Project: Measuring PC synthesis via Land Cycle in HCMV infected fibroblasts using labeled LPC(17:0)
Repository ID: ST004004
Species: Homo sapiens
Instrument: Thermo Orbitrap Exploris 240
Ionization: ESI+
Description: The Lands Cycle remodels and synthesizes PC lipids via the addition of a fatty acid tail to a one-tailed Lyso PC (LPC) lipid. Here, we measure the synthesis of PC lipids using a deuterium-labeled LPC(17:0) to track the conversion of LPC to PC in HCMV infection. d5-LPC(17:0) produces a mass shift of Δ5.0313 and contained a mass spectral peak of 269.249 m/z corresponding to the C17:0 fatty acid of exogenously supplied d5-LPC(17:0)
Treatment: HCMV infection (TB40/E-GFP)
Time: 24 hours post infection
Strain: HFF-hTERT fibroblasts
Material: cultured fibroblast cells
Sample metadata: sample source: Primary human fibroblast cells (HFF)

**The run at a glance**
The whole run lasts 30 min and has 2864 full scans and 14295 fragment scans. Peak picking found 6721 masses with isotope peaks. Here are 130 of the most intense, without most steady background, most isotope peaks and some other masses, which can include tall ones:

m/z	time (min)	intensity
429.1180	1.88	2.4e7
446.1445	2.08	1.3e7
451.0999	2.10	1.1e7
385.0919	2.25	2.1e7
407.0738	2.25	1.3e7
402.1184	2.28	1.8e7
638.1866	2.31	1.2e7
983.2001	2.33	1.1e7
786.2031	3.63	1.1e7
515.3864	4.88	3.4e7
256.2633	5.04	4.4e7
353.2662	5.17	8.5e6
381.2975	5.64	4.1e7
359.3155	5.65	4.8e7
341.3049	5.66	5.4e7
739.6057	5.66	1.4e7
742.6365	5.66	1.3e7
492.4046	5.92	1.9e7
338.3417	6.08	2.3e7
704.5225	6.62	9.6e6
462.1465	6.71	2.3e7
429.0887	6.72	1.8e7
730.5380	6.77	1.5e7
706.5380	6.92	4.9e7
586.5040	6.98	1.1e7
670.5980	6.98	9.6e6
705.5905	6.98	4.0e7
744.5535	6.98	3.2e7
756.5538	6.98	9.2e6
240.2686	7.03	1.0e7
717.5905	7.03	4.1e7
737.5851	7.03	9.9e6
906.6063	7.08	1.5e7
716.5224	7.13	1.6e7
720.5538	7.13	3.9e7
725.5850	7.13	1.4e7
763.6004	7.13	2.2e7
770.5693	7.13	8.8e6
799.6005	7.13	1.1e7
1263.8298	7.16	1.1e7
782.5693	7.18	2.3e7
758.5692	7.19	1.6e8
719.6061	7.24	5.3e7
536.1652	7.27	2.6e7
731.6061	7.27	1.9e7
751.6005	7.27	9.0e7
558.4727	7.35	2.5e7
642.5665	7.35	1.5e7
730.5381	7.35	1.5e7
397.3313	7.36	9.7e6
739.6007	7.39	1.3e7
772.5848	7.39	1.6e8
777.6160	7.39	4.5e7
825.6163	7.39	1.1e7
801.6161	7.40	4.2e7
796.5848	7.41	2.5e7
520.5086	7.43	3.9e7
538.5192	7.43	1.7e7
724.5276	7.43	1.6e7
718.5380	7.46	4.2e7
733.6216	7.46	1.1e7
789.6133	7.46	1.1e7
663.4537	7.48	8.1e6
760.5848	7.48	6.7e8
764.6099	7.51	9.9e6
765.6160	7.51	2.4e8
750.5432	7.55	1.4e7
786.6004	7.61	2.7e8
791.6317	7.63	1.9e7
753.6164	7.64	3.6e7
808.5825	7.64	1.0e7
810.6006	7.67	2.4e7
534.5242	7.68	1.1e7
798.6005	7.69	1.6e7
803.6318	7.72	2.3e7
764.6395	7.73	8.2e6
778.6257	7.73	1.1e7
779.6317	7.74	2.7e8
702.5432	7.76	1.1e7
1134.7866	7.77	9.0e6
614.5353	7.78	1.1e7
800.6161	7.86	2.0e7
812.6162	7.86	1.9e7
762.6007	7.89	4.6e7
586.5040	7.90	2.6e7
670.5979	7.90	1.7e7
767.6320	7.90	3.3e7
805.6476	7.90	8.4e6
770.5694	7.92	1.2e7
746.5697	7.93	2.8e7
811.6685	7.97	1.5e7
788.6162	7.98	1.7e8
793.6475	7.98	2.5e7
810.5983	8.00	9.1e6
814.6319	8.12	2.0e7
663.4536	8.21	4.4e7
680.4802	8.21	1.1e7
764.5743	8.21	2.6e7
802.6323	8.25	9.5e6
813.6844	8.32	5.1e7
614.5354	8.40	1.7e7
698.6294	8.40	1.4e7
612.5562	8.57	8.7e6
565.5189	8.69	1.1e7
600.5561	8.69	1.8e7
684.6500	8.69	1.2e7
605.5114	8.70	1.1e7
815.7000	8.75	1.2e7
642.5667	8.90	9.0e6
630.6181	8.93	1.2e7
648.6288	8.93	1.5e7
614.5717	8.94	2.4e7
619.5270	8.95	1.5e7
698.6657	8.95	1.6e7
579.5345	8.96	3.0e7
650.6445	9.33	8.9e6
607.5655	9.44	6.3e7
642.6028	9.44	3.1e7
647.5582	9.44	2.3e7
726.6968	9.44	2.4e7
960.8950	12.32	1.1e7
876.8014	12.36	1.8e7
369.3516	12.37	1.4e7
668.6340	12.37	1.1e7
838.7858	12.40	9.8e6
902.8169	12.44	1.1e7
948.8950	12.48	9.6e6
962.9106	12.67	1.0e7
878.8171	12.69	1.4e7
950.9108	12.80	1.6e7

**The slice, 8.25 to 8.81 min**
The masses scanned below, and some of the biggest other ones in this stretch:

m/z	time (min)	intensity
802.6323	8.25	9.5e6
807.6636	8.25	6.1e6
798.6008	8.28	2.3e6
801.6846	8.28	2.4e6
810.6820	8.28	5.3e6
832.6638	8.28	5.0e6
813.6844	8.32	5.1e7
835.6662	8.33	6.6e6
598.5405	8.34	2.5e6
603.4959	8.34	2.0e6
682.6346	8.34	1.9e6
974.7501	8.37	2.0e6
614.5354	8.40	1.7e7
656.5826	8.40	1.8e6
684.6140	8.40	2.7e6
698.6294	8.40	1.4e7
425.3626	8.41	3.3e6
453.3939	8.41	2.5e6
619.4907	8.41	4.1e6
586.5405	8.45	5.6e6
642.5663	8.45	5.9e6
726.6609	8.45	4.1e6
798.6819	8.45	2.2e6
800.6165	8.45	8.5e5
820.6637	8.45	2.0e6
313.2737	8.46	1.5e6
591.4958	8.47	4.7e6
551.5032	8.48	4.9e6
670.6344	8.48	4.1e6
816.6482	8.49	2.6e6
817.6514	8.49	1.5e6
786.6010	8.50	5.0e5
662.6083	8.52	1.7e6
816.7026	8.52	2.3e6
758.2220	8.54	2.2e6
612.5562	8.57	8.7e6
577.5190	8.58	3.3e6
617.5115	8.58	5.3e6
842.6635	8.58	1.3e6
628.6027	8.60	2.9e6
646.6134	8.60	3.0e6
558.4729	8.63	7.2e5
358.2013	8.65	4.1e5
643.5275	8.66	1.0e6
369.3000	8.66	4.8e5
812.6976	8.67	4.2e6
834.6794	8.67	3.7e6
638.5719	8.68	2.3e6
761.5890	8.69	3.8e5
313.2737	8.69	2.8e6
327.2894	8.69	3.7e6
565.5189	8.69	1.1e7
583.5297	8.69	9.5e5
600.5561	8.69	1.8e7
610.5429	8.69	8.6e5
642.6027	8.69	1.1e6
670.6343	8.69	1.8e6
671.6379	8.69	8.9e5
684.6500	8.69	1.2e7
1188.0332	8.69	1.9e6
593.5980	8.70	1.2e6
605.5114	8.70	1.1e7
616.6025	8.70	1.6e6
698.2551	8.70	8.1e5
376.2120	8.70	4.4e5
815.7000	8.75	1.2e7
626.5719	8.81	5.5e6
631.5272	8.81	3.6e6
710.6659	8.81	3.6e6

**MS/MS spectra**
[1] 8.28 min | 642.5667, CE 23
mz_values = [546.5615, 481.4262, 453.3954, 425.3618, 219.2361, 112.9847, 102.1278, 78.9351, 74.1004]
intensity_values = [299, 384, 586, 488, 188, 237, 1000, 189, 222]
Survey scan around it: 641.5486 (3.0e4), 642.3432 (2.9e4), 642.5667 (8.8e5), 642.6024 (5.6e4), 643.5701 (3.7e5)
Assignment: Ion formula C38H76NO6+; adduct and structure open. Estimated probability 1.00. Likely class: Glycerolipids.
Peaks:
  425.3618 C26H49O4+
  481.4262 C30H57O4+
  546.5615 C37H72NO+ loss of CH4O5

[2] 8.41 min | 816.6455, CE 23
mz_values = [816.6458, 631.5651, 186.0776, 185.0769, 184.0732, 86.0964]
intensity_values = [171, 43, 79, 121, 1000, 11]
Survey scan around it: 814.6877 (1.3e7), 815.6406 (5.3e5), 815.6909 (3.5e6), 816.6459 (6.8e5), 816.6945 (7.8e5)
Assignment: Likely formula C46H90NO8P ([M+H]+, ion C46H91NO8P+). Estimated probability 1.00. Likely class: Glycerophospholipids.
Peaks:
  184.0732 C5H15NO4P+
  631.5651 C41H75O4+
  816.6458 C46H91NO8P+ precursor

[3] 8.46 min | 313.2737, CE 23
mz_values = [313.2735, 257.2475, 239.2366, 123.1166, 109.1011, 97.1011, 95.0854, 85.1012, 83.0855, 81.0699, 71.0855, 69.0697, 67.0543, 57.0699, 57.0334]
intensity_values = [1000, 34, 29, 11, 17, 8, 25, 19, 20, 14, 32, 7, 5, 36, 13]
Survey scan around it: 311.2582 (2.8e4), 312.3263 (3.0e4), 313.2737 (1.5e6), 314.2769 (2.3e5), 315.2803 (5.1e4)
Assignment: Ion formula C19H37O3+; adduct and structure open. Estimated probability 1.00. Likely class: Glycerolipids.
Peaks:
  57.0334 C3H5O+
  57.0699 C4H9+
  67.0543 C5H7+
  69.0697 C5H9+
  71.0855 C5H11+
  81.0699 C6H9+
  83.0855 C6H11+
  85.1012 C6H13+
  95.0854 C7H11+
  97.1011 C7H13+
  109.1011 C8H13+
  123.1166 C9H15+
  239.2366 C16H31O+ loss of C3H6O2
  257.2475 C16H33O2+ loss of C3H4O
  313.2735 C19H37O3+ precursor

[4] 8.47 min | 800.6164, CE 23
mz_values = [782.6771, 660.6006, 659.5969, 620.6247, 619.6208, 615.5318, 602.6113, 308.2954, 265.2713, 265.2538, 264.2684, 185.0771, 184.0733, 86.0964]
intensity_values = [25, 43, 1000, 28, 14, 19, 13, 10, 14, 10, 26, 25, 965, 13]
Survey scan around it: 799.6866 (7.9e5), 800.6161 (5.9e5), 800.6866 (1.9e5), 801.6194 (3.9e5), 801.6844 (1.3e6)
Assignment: Ion formula C45H87NO8P+; adduct and structure open. Estimated probability 0.98. Likely class: Glycerophospholipids.
Peaks:
  184.0733 C5H15NO4P+
  659.5969 C43H79O4+

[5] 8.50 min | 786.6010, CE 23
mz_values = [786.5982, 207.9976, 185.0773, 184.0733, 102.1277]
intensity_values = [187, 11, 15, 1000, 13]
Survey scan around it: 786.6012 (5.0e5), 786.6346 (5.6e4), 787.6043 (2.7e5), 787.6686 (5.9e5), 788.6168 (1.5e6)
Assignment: Ion formula C44H85NO8P+; adduct and structure open. Estimated probability 0.96. Likely class: Glycerophospholipids.
Peaks:
  184.0733 C5H15NO4P+
  786.5982 C44H85NO8P+ precursor

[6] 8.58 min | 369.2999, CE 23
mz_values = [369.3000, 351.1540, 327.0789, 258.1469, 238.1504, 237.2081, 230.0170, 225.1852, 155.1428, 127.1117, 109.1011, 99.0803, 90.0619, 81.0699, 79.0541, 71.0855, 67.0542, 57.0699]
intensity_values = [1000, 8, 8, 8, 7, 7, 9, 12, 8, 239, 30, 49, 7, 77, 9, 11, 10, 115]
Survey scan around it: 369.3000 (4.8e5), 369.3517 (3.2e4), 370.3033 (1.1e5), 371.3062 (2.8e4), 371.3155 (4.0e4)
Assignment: Ion formula C22H41O4+; adduct and structure open. Estimated probability 1.00. Likely class: Fatty Acyls. Possibly formed in the source.
Peaks:
  57.0699 C4H9+
  67.0542 C5H7+
  71.0855 C5H11+
  81.0699 C6H9+
  99.0803 C6H11O+
  109.1011 C8H13+
  127.1117 C8H15O+
  225.1852 C14H25O2+
  369.3000 C22H41O4+ precursor

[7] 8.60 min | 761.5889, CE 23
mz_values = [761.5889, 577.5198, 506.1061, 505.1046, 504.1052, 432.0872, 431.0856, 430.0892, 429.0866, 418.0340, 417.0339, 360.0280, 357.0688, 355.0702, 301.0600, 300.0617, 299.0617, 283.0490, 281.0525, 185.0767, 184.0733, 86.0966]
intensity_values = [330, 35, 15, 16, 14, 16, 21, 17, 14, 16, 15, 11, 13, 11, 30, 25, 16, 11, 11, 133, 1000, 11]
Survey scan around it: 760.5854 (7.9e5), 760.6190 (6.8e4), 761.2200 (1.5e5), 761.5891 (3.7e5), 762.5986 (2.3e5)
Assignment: [M+H]+ of PC 34:1, C42H82NO8P. The selected precursor is its M+1 isotope peak. Estimated probability 0.90.

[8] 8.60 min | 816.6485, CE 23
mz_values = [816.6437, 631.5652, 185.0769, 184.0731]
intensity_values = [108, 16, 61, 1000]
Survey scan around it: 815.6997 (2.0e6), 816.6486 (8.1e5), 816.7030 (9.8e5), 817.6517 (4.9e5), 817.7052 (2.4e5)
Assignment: Tentatively the lipid PC 38:1 (C46H90NO8P, [M+H]+). Estimated probability 0.60. The spectrum may be mixed.
Peaks:
  184.0731 C5H15NO4P+
  816.6437 C46H91NO8P+ precursor

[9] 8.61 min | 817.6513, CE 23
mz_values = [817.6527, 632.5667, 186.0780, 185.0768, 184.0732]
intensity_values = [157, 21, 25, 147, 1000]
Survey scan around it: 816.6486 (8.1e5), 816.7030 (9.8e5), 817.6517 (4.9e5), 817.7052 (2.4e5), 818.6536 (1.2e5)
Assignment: [M+H]+ of PC 38:1, C46H90NO8P. The selected precursor is its M+1 isotope peak. Estimated probability 0.93.

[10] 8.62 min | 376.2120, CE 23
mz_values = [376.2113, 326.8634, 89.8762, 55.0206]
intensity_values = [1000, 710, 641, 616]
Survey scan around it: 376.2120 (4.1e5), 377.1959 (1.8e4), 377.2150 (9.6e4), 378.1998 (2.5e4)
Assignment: Best ion formula, uncertain: C21H30NO5+. Another ion of the same compound would help confirm this. Some main peaks are unassigned, so the spectrum may be mixed.

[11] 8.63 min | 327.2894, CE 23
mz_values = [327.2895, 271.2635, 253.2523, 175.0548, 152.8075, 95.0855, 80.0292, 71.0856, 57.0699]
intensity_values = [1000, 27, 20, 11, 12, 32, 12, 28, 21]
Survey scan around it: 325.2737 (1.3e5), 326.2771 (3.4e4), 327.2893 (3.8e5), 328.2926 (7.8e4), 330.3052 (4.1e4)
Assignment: Ion formula C20H39O3+; adduct and structure open. Estimated probability 0.99. Likely class: Glycerolipids.
Peaks:
  57.0699 C4H9+
  71.0856 C5H11+
  95.0855 C7H11+
  253.2523 C17H33O+ loss of C3H6O2
  271.2635 C17H35O2+ loss of C3H4O
  327.2895 C20H39O3+ precursor

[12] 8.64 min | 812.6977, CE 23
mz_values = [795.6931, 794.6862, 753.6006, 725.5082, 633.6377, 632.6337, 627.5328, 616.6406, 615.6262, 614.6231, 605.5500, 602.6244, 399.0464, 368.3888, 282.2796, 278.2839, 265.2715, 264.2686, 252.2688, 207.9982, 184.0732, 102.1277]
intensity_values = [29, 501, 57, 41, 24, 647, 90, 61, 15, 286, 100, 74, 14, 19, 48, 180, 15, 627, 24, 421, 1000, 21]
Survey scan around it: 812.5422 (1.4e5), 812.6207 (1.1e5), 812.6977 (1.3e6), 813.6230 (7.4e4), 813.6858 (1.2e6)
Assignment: The fragments point to hexosylceramide: HexCer 18:1;O2/24:0, C48H93NO8, [M+H]+.
Peaks:
  264.2686 C18H34N+
  278.2839 C19H36N+
  282.2796 C18H36NO+
  602.6244 C41H80NO+
  605.5500 C39H73O4+
  614.6231 C42H80NO+
  616.6406 C42H82NO+
  632.6337 C42H82NO2+
  794.6862 C48H92NO7+ loss of H2O

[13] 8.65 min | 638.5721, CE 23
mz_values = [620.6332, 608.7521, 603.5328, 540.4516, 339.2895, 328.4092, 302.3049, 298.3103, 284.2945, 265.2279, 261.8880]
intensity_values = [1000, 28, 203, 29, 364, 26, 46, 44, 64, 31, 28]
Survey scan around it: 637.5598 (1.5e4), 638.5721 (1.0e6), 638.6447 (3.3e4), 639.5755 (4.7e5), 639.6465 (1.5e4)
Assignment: diacylglycerol; DG 18:1_18:1; C39H72O5; [M+NH4]+.
Peaks:
  284.2945 C18H38NO+
  298.3103 C19H40NO+
  302.3049 C18H40NO2+
  339.2895 C21H39O3+
  603.5328 C39H71O4+ loss of H2O + NH3

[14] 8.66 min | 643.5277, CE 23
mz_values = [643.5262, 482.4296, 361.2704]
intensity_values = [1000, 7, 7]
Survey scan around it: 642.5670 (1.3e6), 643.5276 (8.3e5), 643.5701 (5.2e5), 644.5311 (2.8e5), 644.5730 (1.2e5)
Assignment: Appears at about the same time as scan 13, and together they fit one molecule, C39H72O5, as [M+NH4]+ there and [M+Na]+ here. The ion is then C39H72NaO5+.
Peaks:
  361.2704 C21H38NaO3+
  643.5262 C39H72NaO5+ precursor

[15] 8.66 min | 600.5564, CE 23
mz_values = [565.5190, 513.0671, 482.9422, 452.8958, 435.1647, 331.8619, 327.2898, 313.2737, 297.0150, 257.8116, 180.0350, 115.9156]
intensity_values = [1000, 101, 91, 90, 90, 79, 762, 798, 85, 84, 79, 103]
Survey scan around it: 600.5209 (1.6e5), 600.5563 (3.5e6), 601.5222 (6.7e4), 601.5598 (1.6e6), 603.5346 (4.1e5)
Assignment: Fragments are those of a diacylglycerol. Mass fits DG 16:0_17:0, C36H70O5, as [M+NH4]+.
Peaks:
  313.2737 C19H37O3+
  327.2898 C20H39O3+
  565.5190 C36H69O4+ loss of H2O + NH3

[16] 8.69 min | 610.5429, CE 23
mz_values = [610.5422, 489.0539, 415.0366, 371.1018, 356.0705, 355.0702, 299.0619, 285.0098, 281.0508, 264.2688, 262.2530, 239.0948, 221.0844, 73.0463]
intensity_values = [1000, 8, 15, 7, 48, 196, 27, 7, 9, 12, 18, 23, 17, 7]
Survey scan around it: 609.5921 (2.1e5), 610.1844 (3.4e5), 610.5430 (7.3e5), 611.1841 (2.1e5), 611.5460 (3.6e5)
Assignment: Reads as siloxane background ion. Estimated probability 0.95.

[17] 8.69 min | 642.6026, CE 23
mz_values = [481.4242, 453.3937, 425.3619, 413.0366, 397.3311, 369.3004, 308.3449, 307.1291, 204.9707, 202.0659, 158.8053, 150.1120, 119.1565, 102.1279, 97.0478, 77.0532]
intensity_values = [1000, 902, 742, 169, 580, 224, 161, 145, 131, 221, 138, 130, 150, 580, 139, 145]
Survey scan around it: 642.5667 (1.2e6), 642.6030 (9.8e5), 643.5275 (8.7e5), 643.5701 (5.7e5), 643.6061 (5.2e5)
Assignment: Best ion formula, uncertain: C39H80NO5+. This spectrum alone may not be enough to confirm it. Some main peaks are unassigned, so the spectrum may be mixed. The spectrum may be mixed.

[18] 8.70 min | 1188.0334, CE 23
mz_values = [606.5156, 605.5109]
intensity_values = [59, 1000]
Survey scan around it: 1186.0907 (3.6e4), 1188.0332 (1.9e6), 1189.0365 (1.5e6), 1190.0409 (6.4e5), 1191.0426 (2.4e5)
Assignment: Comes out with scan 15, and the two masses fit one molecule, C36H70O5, as [M+NH4]+ there and [2M+Na]+ here. The ion is then C72H140NaO10+.

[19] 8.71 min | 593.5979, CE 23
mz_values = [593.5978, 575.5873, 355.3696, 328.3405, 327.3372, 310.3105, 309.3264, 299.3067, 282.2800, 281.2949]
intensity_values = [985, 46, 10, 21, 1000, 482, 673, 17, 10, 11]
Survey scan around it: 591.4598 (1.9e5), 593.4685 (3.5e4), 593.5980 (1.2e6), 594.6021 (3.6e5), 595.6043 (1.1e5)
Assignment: [M+H]+ of C38H76N2O2; a weak lead is CCCCCCCCCCCCCCCCCC(=O)NCCNC(=O)CCCCCCCCCCCCCCCCC or something close to it. Estimated probability 0.67. Likely class: Fatty Acyls.
Peaks:
  309.3264 C20H41N2+
  310.3105 C20H40NO+
  327.3372 C20H43N2O+
  575.5873 C38H75N2O+ loss of H2O
  593.5978 C38H77N2O2+ precursor

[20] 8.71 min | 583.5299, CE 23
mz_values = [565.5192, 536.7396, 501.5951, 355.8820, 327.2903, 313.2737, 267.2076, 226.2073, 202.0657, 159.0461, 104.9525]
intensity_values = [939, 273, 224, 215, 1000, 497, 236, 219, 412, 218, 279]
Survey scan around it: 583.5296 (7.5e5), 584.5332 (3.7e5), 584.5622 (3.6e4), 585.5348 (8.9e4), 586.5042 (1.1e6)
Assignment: Ion formula C36H71O5+; adduct and structure open.

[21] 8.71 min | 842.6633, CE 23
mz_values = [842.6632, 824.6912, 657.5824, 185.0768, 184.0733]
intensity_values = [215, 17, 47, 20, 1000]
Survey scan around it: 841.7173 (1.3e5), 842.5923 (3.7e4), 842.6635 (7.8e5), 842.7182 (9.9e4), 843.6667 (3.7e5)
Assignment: [M+H]+ of PC 40:2, C48H92NO8P. Estimated probability 0.97.
Peaks:
  184.0733 C5H15NO4P+
  657.5824 C43H77O4+
  842.6632 C48H93NO8P+ precursor

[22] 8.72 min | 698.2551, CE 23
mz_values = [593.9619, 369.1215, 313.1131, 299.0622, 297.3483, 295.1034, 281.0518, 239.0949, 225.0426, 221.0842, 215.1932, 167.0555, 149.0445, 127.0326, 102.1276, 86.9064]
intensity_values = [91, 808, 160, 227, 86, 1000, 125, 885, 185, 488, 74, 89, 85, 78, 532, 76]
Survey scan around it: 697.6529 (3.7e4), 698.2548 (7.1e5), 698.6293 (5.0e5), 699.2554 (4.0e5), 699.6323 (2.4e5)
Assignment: Formula: undetermined. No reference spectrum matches.

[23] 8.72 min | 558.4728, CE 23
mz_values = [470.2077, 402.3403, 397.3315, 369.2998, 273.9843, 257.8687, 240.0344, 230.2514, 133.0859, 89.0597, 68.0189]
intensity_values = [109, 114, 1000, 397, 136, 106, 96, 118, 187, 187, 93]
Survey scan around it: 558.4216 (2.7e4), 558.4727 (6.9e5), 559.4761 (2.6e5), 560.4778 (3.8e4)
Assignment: Best ion formula, uncertain: C32H64NO6+.
Peaks:
  369.2998 C22H41O4+
  397.3315 C24H45O4+

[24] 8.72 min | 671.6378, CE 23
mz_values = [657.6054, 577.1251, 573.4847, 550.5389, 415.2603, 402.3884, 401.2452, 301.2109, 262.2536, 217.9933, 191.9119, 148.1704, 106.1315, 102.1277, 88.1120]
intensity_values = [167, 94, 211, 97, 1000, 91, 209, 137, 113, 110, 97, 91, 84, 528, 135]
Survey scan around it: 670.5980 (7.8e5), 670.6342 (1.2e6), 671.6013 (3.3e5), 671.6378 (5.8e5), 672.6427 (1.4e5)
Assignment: Formula: undetermined. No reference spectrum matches.

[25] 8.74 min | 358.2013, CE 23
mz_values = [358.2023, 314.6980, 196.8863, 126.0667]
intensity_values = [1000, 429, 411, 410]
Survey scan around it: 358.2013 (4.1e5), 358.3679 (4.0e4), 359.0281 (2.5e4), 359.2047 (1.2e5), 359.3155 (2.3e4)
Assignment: Best ion formula, uncertain: C21H28NO4+.

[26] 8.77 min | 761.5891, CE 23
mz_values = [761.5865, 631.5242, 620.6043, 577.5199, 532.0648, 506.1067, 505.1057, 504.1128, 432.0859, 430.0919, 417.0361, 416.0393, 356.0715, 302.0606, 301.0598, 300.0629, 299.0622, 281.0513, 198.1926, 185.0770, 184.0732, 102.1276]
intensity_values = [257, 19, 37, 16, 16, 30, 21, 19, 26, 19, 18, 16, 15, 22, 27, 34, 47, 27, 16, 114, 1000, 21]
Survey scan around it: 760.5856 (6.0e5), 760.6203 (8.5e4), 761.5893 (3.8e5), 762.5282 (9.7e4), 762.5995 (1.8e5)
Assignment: Probably PC 34:1, C42H82NO8P, as [M+H]+. The selected precursor is its M+1 isotope peak. Estimated probability 0.84.

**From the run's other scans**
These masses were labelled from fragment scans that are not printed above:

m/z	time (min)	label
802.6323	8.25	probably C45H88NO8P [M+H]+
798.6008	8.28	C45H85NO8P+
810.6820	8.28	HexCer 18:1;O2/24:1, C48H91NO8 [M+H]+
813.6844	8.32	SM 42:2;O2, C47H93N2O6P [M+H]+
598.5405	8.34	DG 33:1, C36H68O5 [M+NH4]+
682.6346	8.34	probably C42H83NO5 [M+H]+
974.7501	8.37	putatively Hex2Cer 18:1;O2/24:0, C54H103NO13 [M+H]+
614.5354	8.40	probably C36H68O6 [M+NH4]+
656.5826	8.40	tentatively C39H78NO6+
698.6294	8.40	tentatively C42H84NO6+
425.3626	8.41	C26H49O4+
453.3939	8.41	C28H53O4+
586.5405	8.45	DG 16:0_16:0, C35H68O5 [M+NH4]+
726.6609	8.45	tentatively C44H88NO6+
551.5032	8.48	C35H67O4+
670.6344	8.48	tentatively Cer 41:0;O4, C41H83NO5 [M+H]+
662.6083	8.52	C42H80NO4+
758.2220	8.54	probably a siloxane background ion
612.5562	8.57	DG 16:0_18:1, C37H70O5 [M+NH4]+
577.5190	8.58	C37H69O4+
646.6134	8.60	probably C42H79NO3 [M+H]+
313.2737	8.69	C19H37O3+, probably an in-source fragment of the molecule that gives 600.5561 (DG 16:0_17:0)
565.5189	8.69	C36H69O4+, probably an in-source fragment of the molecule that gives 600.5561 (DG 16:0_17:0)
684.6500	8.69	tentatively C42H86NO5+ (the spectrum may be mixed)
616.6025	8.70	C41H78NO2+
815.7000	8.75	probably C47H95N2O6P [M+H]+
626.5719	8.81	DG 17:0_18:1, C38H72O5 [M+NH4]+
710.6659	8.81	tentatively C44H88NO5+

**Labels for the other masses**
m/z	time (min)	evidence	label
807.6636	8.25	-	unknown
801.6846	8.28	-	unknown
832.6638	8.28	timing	probably [M+Na]+ of the molecule that gives 810.6820 (HexCer 18:1;O2/24:1)
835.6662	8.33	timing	probably [M+Na]+ of the molecule that gives 813.6844 (SM 42:2;O2)
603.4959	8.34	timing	probably [M+Na]+ of the molecule that gives 598.5405 (DG 33:1)
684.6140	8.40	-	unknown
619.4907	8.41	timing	probably [M+Na]+ of the molecule that gives 614.5354 (C36H68O6)
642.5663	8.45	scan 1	C38H76NO6+
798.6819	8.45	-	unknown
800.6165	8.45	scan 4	C45H87NO8P+
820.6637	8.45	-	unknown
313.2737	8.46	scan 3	C19H37O3+
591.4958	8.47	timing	probably [M+Na]+ of the molecule that gives 586.5405 (DG 16:0_16:0)
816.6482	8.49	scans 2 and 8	tentatively PC 38:1, C46H90NO8P [M+H]+ (the spectrum may be mixed)
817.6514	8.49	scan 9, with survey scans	probably an isotope peak of 816.6482
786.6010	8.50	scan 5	C44H85NO8P+
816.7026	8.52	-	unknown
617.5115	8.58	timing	probably [M+Na]+ of the molecule that gives 612.5562 (DG 16:0_18:1)
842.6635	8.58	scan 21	PC 40:2, C48H92NO8P [M+H]+
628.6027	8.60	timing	probably [M+H-H2O]+ of the molecule that gives 646.6134 (C42H79NO3)
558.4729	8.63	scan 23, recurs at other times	tentatively C32H64NO6+ (perhaps background, or a peak's tail)
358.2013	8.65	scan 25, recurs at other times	tentatively C21H28NO4+ (perhaps background, or a peak's tail)
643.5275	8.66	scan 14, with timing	probably [M+Na]+ of the molecule that gives 638.5719 (DG 18:1_18:1)
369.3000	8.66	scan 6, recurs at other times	C22H41O4+ (perhaps background, or a peak's tail)
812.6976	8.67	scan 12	HexCer 18:1;O2/24:0, C48H93NO8 [M+H]+
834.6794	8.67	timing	probably [M+Na]+ of the molecule that gives 812.6976 (HexCer 18:1;O2/24:0)
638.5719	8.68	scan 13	DG 18:1_18:1, C39H72O5 [M+NH4]+
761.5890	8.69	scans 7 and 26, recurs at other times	perhaps an isotope peak of C42H83NO8P+ (perhaps background, or a peak's tail)
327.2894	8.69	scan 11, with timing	C20H39O3+, probably an in-source fragment of the molecule that gives 600.5561 (DG 16:0_17:0)
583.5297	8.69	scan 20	probably C36H71O5+
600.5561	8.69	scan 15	DG 16:0_17:0, C36H70O5 [M+NH4]+
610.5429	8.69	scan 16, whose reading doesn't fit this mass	unknown
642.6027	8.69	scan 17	tentatively C39H80NO5+ (the spectrum may be mixed)
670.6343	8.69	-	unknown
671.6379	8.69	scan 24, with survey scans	probably an isotope peak of 670.6343
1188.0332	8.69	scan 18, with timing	probably [2M+Na]+ of the molecule that gives 600.5561 (DG 16:0_17:0)
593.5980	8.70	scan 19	tentatively CCCCCCCCCCCCCCCCCC(=O)NCCNC(=O)CCCCCCCCCCCCCCCCC or an isomer, C38H76N2O2 [M+H]+, usually a lab contaminant
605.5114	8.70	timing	probably [M+Na]+ of the molecule that gives 600.5561 (DG 16:0_17:0)
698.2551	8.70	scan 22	unknown
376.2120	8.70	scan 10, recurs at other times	tentatively C21H30NO5+ (the spectrum may be mixed) (perhaps background, or a peak's tail)
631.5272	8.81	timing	probably [M+Na]+ of the molecule that gives 626.5719 (DG 17:0_18:1)

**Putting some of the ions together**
- At 8.28 min, 2 masses probably come from one molecule, HexCer 18:1;O2/24:1 (C48H91NO8): 810.6820 [M+H]+ and 832.6638 [M+Na]+.
- At 8.32 min, 2 masses probably come from one molecule, SM 42:2;O2 (C47H93N2O6P): 813.6844 [M+H]+ and 835.6662 [M+Na]+.
- At 8.34 min, 2 masses probably come from one molecule, DG 33:1 (C36H68O5): 598.5405 [M+NH4]+ and 603.4959 [M+Na]+.
- At 8.40 min, 2 masses probably come from one molecule, C36H68O6: 614.5354 [M+NH4]+ and 619.4907 [M+Na]+.
- At 8.45 min, 2 masses probably come from one molecule, DG 16:0_16:0 (C35H68O5): 586.5405 [M+NH4]+ and 591.4958 [M+Na]+.
- At 8.57 min, 2 masses probably come from one molecule, DG 16:0_18:1 (C37H70O5): 612.5562 [M+NH4]+ and 617.5115 [M+Na]+.
- At 8.60 min, 2 masses probably come from one molecule, C42H79NO3: 646.6134 [M+H]+ and 628.6027 [M+H-H2O]+.
- At 8.67 min, 2 masses probably come from one molecule, HexCer 18:1;O2/24:0 (C48H93NO8): 812.6976 [M+H]+ and 834.6794 [M+Na]+.
- At 8.68 min, 2 masses probably come from one molecule, DG 18:1_18:1 (C39H72O5): 638.5719 [M+NH4]+ and 643.5275 [M+Na]+.
- At 8.69 min, 6 masses probably come from one molecule, DG 16:0_17:0 (C36H70O5): 600.5561 [M+NH4]+, 605.5114 [M+Na]+, 1188.0332 [2M+Na]+, 313.2737 fragment, 327.2894 fragment and 565.5189 fragment.
- At 8.81 min, 2 masses probably come from one molecule, DG 17:0_18:1 (C38H72O5): 626.5719 [M+NH4]+ and 631.5272 [M+Na]+.